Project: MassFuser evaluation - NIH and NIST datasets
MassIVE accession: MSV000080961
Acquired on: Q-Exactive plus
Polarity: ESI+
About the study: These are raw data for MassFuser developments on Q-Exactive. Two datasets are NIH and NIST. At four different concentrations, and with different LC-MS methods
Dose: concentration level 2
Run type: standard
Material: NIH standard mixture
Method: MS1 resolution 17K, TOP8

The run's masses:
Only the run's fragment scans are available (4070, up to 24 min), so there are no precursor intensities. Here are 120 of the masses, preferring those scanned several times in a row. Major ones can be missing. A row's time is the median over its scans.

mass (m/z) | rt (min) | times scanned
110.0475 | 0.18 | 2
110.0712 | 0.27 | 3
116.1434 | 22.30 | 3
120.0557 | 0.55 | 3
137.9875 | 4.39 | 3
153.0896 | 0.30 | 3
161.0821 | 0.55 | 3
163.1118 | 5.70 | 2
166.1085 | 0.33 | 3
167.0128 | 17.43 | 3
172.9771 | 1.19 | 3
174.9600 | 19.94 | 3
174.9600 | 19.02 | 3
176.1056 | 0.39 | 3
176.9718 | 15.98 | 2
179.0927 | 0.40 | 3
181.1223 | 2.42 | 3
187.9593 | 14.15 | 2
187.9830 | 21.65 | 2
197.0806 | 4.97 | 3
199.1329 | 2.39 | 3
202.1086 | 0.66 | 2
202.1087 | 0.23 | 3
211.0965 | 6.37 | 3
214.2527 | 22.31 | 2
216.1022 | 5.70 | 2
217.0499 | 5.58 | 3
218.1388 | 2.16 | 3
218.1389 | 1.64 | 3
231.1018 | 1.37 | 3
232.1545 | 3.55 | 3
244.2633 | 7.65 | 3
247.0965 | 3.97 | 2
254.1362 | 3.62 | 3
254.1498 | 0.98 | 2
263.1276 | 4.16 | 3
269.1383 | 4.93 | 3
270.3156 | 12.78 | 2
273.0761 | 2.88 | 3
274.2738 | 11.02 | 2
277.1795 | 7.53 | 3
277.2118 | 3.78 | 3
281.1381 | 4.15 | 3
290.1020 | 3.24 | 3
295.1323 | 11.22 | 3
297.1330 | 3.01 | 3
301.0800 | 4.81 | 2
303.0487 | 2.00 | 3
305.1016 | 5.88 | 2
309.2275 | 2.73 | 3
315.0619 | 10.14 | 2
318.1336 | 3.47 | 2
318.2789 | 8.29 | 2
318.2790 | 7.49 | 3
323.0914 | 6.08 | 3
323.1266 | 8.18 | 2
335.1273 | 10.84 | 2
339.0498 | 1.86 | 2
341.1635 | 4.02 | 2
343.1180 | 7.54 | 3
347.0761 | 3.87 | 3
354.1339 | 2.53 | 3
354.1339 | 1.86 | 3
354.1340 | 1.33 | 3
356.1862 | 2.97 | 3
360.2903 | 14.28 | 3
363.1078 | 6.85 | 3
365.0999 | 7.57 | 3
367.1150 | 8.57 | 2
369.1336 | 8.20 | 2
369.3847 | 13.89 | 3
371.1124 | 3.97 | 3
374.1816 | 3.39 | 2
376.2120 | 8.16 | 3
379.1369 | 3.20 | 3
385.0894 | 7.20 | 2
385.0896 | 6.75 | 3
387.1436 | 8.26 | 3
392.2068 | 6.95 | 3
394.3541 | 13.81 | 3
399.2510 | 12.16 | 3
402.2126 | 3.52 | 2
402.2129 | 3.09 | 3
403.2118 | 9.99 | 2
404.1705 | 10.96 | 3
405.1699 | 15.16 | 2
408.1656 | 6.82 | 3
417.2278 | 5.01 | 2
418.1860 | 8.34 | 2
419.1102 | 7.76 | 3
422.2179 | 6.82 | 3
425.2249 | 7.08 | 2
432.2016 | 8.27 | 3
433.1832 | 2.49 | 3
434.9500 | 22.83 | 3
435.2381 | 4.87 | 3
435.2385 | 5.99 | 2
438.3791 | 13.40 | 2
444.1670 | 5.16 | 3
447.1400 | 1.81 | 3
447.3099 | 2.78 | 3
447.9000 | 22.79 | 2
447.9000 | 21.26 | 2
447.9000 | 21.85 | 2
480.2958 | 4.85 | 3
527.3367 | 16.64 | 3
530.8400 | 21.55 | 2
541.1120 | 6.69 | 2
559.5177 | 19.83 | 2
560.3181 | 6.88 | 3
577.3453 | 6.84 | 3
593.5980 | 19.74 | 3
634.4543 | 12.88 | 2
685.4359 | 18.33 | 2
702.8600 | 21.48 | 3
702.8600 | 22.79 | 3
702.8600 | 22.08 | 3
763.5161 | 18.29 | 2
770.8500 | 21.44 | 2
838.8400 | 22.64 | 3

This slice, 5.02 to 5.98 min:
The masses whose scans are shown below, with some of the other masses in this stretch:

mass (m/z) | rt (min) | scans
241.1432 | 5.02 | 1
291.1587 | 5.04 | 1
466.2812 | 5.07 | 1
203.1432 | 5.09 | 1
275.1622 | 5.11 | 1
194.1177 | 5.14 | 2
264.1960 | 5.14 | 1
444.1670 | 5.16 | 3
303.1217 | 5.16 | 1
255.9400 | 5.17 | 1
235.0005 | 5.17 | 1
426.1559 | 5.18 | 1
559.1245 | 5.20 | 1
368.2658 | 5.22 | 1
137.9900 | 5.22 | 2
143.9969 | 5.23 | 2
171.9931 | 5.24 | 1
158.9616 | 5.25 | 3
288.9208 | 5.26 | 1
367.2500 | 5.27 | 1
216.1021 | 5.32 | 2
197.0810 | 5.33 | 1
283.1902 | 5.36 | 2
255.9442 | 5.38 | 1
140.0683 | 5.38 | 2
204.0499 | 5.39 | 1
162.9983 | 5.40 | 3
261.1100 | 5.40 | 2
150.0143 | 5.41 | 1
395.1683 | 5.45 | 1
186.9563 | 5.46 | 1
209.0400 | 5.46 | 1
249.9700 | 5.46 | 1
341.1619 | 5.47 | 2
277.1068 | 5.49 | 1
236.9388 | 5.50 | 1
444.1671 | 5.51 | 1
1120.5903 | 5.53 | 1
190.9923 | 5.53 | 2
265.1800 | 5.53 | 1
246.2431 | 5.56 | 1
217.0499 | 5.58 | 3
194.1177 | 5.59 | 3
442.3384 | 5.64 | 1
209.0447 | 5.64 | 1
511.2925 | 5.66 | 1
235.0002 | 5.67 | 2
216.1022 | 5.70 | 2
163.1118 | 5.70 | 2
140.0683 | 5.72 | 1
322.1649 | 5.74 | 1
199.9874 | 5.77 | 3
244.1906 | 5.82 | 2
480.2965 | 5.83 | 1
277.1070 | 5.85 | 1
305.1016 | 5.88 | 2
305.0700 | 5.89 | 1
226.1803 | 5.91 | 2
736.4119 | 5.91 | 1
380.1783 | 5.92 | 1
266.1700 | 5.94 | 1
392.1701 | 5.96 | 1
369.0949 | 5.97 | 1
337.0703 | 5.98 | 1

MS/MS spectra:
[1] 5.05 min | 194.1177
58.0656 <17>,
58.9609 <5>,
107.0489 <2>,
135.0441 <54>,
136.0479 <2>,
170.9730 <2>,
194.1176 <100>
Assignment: [M]+ of C11H16NO2; best candidate, uncertain: (4-carboxyphenyl)methyl-trimethylazanium, C[N+](C)(C)Cc1ccc(C(=O)O)cc1. (p = 0.57).
Possible structures for C11H16NO2 [M]+ (probability):
(4-carboxyphenyl)methyl-trimethylazanium, C[N+](C)(C)Cc1ccc(C(=O)O)cc1 (0.57)
(3-carboxyphenyl)methyl-trimethylazanium, C[N+](C)(C)Cc1cccc(C(=O)O)c1 (0.06)
none of these (0.37)
Peaks:
58.0656 C3H8N+ (C8H8O2 lost)
135.0441 C8H7O2+ (C3H9N lost)
194.1176 C11H16NO2+ (precursor)

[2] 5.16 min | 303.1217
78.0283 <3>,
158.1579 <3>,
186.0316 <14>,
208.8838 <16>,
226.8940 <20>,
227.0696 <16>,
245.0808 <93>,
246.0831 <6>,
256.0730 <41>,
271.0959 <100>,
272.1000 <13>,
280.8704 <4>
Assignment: Mass differences fit CH4O to 271.0959. Tentative formulas, best first: C17H19O5+ 0.67. If right, neutral C17H18O5, [M+H]+. Under C17H19O5+: assigned product ions: 271.0959 C16H15O4+, 245.0808 C14H13O4+, 227.0696 C14H11O3+. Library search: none.

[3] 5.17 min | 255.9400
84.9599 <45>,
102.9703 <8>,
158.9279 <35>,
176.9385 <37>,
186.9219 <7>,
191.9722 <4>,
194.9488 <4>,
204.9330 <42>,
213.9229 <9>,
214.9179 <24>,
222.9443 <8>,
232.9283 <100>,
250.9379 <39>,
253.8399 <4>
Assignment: Reads as inorganic or metal-containing ion. (p = 0.80)

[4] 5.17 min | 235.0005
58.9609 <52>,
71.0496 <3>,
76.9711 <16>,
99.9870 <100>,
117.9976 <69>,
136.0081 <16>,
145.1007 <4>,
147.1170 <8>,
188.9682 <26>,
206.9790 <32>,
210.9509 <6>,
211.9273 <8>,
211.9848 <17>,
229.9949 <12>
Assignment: Reads as inorganic or metal-containing ion. (p = 0.80)

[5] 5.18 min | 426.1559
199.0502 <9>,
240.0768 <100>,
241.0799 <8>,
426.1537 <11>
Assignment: Likely formula C24H19N5O3 ([M+H]+, ion C24H20N5O3+). (p = 0.81).
Possible structures for C24H21N5O4 [M+H-H2O]+ (probability):
Cottoquinazoline F, CC1NC2N(C1=O)c1ccccc1C21CC2C(=O)N(C)C(O1)c1nc3ccccc3c(=O)n12 (0.07)
Fumiquinazoline, CC1NC2N(C1=O)c1ccccc1C21CC2C(=O)NC(C)(O1)c1nc3ccccc3c(=O)n12 (0.03)
none of these (0.90)
Peaks:
199.0502 C11H7N2O2+
240.0768 C13H10N3O2+ (C11H10N2O lost)
426.1537 C24H20N5O3+ (precursor)

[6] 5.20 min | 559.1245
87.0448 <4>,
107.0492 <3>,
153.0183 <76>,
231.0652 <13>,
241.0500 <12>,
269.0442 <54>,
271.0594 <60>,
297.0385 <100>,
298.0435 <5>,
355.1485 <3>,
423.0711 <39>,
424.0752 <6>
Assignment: Likely Garcinia biflavonoid 1, O=C1c2c(O)cc(O)c(C3C(=O)c4c(O)cc(O)cc4OC3c3ccc(O)cc3)c2OC(c2ccc(O)cc2)C1O or a close isomer (C30H22O11, [M+H]+). (p = 0.74).
Possible structures for C30H22O11 [M+H]+ (probability):
Garcinia biflavonoid 1, O=C1c2c(O)cc(O)c(C3C(=O)c4c(O)cc(O)cc4OC3c3ccc(O)cc3)c2OC(c2ccc(O)cc2)C1O (0.27)
O=C1CC(c2ccc(O)c(O)c2)Oc2c1c(O)cc(O)c2C1C(=O)c2c(O)cc(O)cc2OC1c1ccc(O)cc1 (0.16)
O=C1c2c(O)cc(O)cc2OC(c2ccc(O)cc2)C1c1c(O)cc2c(c1O)C(=O)C(O)(Cc1ccc(O)cc1)O2 (0.04)
O=C(C(O)=Cc1ccc(O)cc1)c1c(O)cc(O)c(C2C(=O)c3c(O)cc(O)cc3OC2c2ccc(O)cc2)c1O (0.03)
none of these (0.50)
Peaks:
87.0448 C4H7O2+
153.0183 C7H5O4+
231.0652 C13H11O4+
241.0500 C14H9O4+
269.0442 C15H9O5+
271.0594 C15H11O5+
297.0385 C16H9O6+
423.0711 C22H15O9+ (C8H8O2 lost)

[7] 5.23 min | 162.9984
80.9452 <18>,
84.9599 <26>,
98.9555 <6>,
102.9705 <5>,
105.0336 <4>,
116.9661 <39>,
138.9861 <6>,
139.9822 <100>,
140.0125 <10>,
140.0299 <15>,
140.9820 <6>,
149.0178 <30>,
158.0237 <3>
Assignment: Reads as inorganic or metal-containing ion. (p = 0.80)

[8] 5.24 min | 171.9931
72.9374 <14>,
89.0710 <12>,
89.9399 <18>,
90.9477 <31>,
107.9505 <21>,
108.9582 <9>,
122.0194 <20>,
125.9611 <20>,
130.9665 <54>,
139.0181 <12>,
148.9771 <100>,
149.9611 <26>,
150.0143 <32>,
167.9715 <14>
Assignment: Reads as inorganic or metal-containing ion. (p = 0.80)

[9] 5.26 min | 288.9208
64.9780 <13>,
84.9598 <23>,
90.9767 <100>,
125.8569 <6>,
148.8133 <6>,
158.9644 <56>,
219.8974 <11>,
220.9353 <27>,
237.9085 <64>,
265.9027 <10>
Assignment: Reads as inorganic or metal-containing ion. (p = 0.80)

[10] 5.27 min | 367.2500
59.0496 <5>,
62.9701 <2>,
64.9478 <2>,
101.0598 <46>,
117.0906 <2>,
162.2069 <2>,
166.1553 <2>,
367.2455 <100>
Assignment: Small ions: 101.0598 C5H9O2+, 59.0496 C3H7O+. Tentative formulas, best first: C18H39O5S+ 0.25. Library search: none.

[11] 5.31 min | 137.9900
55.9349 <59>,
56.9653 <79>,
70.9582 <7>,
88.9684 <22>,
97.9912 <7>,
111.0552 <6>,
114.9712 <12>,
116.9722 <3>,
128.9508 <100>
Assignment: Reads as inorganic or metal-containing ion. (p = 0.80)

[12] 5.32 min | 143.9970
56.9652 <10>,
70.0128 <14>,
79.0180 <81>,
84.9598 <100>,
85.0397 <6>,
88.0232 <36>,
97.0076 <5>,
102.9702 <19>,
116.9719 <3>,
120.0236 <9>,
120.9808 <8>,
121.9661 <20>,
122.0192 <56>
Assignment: Small ions: 79.0180 C5H3O+. No confident formula. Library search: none.

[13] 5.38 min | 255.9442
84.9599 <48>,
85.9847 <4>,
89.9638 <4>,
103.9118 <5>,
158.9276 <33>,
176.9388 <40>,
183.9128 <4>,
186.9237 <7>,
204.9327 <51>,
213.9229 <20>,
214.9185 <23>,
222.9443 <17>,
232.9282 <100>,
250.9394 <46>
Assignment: Reads as inorganic or metal-containing ion. (p = 0.80)

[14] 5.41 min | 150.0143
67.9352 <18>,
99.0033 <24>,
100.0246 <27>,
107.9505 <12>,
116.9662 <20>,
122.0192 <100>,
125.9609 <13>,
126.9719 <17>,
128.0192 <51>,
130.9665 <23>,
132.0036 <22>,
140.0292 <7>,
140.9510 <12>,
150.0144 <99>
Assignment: Mass differences fit H2O to 132.0036, CO to 122.0192. No confident formula. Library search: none.

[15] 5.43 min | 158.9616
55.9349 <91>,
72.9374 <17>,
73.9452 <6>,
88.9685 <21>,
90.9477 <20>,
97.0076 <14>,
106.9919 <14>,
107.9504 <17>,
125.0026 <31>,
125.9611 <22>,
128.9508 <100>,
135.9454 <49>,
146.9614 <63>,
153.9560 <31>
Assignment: Reads as salt cluster ion. (p = 0.80)

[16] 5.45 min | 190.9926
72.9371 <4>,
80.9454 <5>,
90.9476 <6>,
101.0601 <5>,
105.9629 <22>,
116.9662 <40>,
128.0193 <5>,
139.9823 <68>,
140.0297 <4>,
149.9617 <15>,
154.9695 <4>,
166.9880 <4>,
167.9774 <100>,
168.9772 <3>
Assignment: Reads as inorganic or metal-containing ion. (p = 0.80)

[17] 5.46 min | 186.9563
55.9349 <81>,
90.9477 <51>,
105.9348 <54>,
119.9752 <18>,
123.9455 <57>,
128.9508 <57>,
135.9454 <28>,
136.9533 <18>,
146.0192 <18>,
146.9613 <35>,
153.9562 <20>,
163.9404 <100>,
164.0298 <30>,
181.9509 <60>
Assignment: Reads as inorganic or metal-containing ion. (p = 0.80)

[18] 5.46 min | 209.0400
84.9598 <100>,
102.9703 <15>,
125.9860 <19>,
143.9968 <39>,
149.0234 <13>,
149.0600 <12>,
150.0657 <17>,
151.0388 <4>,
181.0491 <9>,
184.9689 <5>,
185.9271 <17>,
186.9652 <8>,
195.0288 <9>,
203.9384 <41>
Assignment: Probably not a sample metabolite as such: calcium adduct ion, CaC5H15NO3S+. (p = 0.68)

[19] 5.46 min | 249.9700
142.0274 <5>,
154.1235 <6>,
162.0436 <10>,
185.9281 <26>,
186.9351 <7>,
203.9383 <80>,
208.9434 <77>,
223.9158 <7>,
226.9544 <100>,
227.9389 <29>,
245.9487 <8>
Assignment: Reads as inorganic or metal-containing ion. (p = 0.80)

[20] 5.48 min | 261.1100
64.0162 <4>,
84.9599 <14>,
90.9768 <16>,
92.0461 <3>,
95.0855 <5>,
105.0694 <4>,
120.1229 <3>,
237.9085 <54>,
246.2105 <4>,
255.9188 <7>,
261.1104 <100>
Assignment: Reads as inorganic or metal-containing ion. (p = 0.80)

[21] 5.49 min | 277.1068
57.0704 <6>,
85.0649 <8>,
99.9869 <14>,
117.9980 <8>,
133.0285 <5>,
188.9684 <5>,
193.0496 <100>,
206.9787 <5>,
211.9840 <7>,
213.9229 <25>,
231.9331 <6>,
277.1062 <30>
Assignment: [M+H]+ of C15H16O5; a weak lead is 7-[(3,3-dimethyloxiran-2-yl)methoxy]-6-methoxychromen-2-one, COc1cc2ccc(=O)oc2cc1OCC1OC1(C)C or something close to it. (p = 0.59). Class: Coumarins and derivatives.
Peaks:
57.0704 C4H9+
85.0649 C5H9O+ (C10H8O4 lost)
133.0285 C8H5O2+ (C7H12O3 lost)
193.0496 C10H9O4+ (C5H8O lost)
277.1062 C15H17O5+ (precursor)

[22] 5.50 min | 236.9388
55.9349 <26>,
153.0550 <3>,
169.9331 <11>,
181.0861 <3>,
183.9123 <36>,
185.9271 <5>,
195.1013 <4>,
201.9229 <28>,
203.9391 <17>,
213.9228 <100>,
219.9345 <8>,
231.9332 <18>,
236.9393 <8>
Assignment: Reads as inorganic or metal-containing ion. (p = 0.80)

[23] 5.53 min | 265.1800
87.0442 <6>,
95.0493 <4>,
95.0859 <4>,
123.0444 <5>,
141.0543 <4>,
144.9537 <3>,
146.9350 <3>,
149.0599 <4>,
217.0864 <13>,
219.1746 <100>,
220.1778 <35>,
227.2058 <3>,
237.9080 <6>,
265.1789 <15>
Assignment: Tentative composition C16H25O3+. (p = 0.77).
Peaks:
87.0442 C4H7O2+ (C12H18O lost)
95.0493 C6H7O+ (C10H18O2 lost)
123.0444 C7H7O2+ (C9H18O lost)
141.0543 C7H9O3+ (C9H16 lost)
219.1746 C15H23O+ (CH2O2 lost)
265.1789 C16H25O3+ (precursor)

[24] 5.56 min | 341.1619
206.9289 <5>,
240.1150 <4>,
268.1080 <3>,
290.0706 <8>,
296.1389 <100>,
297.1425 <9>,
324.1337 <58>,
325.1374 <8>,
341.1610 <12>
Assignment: Tentative composition C18H21N4O3+. (p = 0.63).
Possible structures for C18H20N4O3 [M+H]+ (probability):
aurantiomide C, CC(C)C=C1NC(=O)C(CCC(N)=O)n2c1nc1ccccc1c2=O (0.50)
none of these (0.50)
Peaks:
296.1389 C17H18N3O2+ (CH3NO lost)
324.1337 C18H18N3O3+ (NH3 lost)
341.1610 C18H21N4O3+ (precursor)

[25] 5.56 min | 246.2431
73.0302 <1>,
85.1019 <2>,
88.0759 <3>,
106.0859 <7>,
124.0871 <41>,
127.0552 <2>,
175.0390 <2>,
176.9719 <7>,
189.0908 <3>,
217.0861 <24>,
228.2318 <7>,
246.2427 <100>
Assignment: Composition C14H32NO2+; not identified further.

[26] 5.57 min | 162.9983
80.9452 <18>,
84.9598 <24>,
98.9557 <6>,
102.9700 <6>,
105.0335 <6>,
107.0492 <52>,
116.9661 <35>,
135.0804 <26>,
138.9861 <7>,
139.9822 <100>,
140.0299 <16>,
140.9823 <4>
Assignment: Reads as inorganic or metal-containing ion. (p = 0.80)

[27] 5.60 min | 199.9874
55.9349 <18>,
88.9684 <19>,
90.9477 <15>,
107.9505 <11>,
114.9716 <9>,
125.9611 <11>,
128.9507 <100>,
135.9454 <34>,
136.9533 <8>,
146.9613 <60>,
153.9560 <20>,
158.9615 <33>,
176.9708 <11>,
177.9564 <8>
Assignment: Reads as inorganic or metal-containing ion. (p = 0.80)

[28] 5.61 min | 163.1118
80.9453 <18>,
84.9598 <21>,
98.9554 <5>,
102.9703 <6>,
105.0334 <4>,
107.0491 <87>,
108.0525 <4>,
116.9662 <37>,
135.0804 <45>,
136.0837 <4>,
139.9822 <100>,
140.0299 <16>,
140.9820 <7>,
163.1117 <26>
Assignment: Composition C11H15O+; not identified further. Some main peaks are unassigned, so the spectrum may be mixed.

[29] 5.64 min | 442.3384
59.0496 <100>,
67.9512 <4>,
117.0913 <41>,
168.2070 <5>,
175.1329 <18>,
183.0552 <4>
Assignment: [M+NH4]+ of C21H44O8, probably PPG (7), CC(O)COC(C)COC(C)COC(C)COC(C)COC(C)COC(C)CO. (p = 0.84).
Possible structures for C21H44O8 [M+NH4]+ (probability):
PPG (7), CC(O)COC(C)COC(C)COC(C)COC(C)COC(C)COC(C)CO (0.84)
CC(O)COCC(C)OCC(C)OCC(C)OCC(C)OCC(C)OCC(C)O (0.03)
none of these (0.13)
Peaks:
59.0496 C3H7O+
117.0913 C6H13O2+
175.1329 C9H19O3+

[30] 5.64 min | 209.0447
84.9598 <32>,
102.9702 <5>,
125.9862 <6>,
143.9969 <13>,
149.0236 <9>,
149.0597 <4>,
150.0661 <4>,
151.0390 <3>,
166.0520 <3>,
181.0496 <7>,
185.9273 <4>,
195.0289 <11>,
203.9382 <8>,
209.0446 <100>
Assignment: Probably not a sample metabolite as such: calcium adduct ion, CaC4H13N2O5+. (p = 0.62)

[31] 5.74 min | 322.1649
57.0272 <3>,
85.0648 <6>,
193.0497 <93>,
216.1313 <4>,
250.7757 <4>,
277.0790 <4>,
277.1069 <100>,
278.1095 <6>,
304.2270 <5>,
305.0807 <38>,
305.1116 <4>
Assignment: Likely formula C17H20O5 ([M+NH4]+, ion C17H24NO5+). (p = 0.78).
Peaks:
85.0648 C5H9O+
193.0497 C10H9O4+ (C7H15NO lost)
277.1069 C15H17O5+ (C2H7N lost)

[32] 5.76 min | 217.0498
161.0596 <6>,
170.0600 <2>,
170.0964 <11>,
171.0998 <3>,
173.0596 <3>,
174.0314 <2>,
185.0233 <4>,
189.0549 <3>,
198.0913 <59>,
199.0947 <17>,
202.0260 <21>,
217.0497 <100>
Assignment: Composition C12H9O4+; not identified further.

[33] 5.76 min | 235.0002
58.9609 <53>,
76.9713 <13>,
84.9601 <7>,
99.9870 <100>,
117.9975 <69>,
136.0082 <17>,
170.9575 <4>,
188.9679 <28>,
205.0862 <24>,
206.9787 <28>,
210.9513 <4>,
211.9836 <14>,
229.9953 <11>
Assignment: Reads as inorganic or metal-containing ion. (p = 0.80)

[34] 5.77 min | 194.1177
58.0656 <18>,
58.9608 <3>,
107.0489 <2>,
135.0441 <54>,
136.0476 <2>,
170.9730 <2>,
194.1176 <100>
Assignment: [M]+ of C11H16NO2; best candidate, uncertain: (4-carboxyphenyl)methyl-trimethylazanium, C[N+](C)(C)Cc1ccc(C(=O)O)cc1. (p = 0.57).
Possible structures for C11H16NO2 [M]+ (probability):
(4-carboxyphenyl)methyl-trimethylazanium, C[N+](C)(C)Cc1ccc(C(=O)O)cc1 (0.57)
(3-carboxyphenyl)methyl-trimethylazanium, C[N+](C)(C)Cc1cccc(C(=O)O)c1 (0.06)
none of these (0.37)
Peaks:
58.0656 C3H8N+ (C8H8O2 lost)
107.0489 C7H7O+ (C4H9NO lost)
135.0441 C8H7O2+ (C3H9N lost)
194.1176 C11H16NO2+ (precursor)

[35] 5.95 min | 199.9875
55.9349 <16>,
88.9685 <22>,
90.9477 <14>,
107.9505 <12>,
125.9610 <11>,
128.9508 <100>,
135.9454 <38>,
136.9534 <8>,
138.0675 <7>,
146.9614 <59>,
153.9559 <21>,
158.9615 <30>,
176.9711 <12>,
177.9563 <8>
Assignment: Reads as inorganic or metal-containing ion. (p = 0.80)

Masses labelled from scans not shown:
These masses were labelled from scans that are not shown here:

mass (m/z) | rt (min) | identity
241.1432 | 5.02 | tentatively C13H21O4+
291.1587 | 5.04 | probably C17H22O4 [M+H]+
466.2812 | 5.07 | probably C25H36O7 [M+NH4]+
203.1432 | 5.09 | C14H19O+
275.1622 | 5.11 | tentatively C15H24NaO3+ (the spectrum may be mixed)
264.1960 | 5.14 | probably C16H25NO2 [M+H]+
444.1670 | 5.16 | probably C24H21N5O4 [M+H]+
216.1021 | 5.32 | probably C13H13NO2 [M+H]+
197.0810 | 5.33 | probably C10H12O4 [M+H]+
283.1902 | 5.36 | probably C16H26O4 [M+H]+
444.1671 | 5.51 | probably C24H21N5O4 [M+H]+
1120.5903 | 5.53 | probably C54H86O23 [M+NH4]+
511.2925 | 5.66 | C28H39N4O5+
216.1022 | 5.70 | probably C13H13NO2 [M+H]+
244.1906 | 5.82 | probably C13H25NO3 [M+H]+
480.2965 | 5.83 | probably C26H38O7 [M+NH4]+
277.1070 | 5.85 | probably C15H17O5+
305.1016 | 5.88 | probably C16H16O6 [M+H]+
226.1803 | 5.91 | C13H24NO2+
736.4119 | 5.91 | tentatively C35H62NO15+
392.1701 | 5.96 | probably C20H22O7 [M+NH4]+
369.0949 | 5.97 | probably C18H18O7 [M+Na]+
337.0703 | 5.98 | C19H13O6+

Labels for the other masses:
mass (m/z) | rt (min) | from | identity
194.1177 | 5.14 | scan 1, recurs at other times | tentatively (4-carboxyphenyl)methyl-trimethylazanium, C11H16NO2 [M]+, usually a lab contaminant (perhaps background, or a peak's tail)
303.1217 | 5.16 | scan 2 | no label
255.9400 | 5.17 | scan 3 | probably an inorganic or metal-containing ion
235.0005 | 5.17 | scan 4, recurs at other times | probably an inorganic or metal-containing ion (perhaps background, or a peak's tail)
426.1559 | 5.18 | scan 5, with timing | probably [M+H-H2O]+ of the molecule that gives 444.1670 (C24H21N5O4)
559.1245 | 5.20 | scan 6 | likely Garcinia biflavonoid 1 or an isomer, C30H22O11 [M+H]+
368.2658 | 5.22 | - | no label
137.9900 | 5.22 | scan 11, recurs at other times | probably an inorganic or metal-containing ion (perhaps background, or a peak's tail)
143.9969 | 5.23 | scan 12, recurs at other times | no label (perhaps background, or a peak's tail)
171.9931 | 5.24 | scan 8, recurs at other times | probably an inorganic or metal-containing ion (perhaps background, or a peak's tail)
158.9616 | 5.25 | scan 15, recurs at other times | probably a salt cluster ion (perhaps background, or a peak's tail)
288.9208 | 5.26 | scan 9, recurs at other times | probably an inorganic or metal-containing ion (perhaps background, or a peak's tail)
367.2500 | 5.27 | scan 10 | no label
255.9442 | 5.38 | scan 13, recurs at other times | probably an inorganic or metal-containing ion (perhaps background, or a peak's tail)
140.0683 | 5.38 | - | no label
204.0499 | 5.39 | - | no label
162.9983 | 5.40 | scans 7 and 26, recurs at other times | probably an inorganic or metal-containing ion (perhaps background, or a peak's tail)
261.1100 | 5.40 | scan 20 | probably an inorganic or metal-containing ion
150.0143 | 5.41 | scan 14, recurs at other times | no label (perhaps background, or a peak's tail)
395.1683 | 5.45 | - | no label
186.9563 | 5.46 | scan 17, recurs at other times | probably an inorganic or metal-containing ion (perhaps background, or a peak's tail)
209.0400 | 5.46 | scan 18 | probably a calcium adduct ion
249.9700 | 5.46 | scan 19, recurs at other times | probably an inorganic or metal-containing ion (perhaps background, or a peak's tail)
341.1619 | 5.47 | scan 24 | tentatively C18H21N4O3+
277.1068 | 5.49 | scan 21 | tentatively 7-[(3,3-dimethyloxiran-2-yl)methoxy]-6-methoxychromen-2-one or an isomer, C15H16O5 [M+H]+
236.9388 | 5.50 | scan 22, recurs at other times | probably an inorganic or metal-containing ion (perhaps background, or a peak's tail)
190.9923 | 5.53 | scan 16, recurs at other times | probably an inorganic or metal-containing ion (perhaps background, or a peak's tail)
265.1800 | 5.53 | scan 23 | tentatively C16H25O3+
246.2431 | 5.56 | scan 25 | probably C14H32NO2+
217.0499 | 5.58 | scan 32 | probably C12H9O4+
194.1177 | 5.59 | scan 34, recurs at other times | tentatively (4-carboxyphenyl)methyl-trimethylazanium, C11H16NO2 [M]+, usually a lab contaminant (perhaps background, or a peak's tail)
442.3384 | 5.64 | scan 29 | likely PPG (7), C21H44O8 [M+NH4]+, usually a lab contaminant
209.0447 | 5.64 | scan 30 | probably a calcium adduct ion
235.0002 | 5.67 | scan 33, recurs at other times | probably an inorganic or metal-containing ion (perhaps background, or a peak's tail)
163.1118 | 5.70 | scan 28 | probably C11H15O+ (the spectrum may be mixed)
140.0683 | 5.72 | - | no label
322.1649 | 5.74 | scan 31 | probably C17H20O5 [M+NH4]+
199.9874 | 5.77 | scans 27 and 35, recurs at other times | probably an inorganic or metal-containing ion (perhaps background, or a peak's tail)
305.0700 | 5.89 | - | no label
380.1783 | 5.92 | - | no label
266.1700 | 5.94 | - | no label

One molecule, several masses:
- At 5.16 min, 2 masses probably come from one molecule, C24H21N5O4: 444.1670 [M+H]+ and 426.1559 [M+H-H2O]+.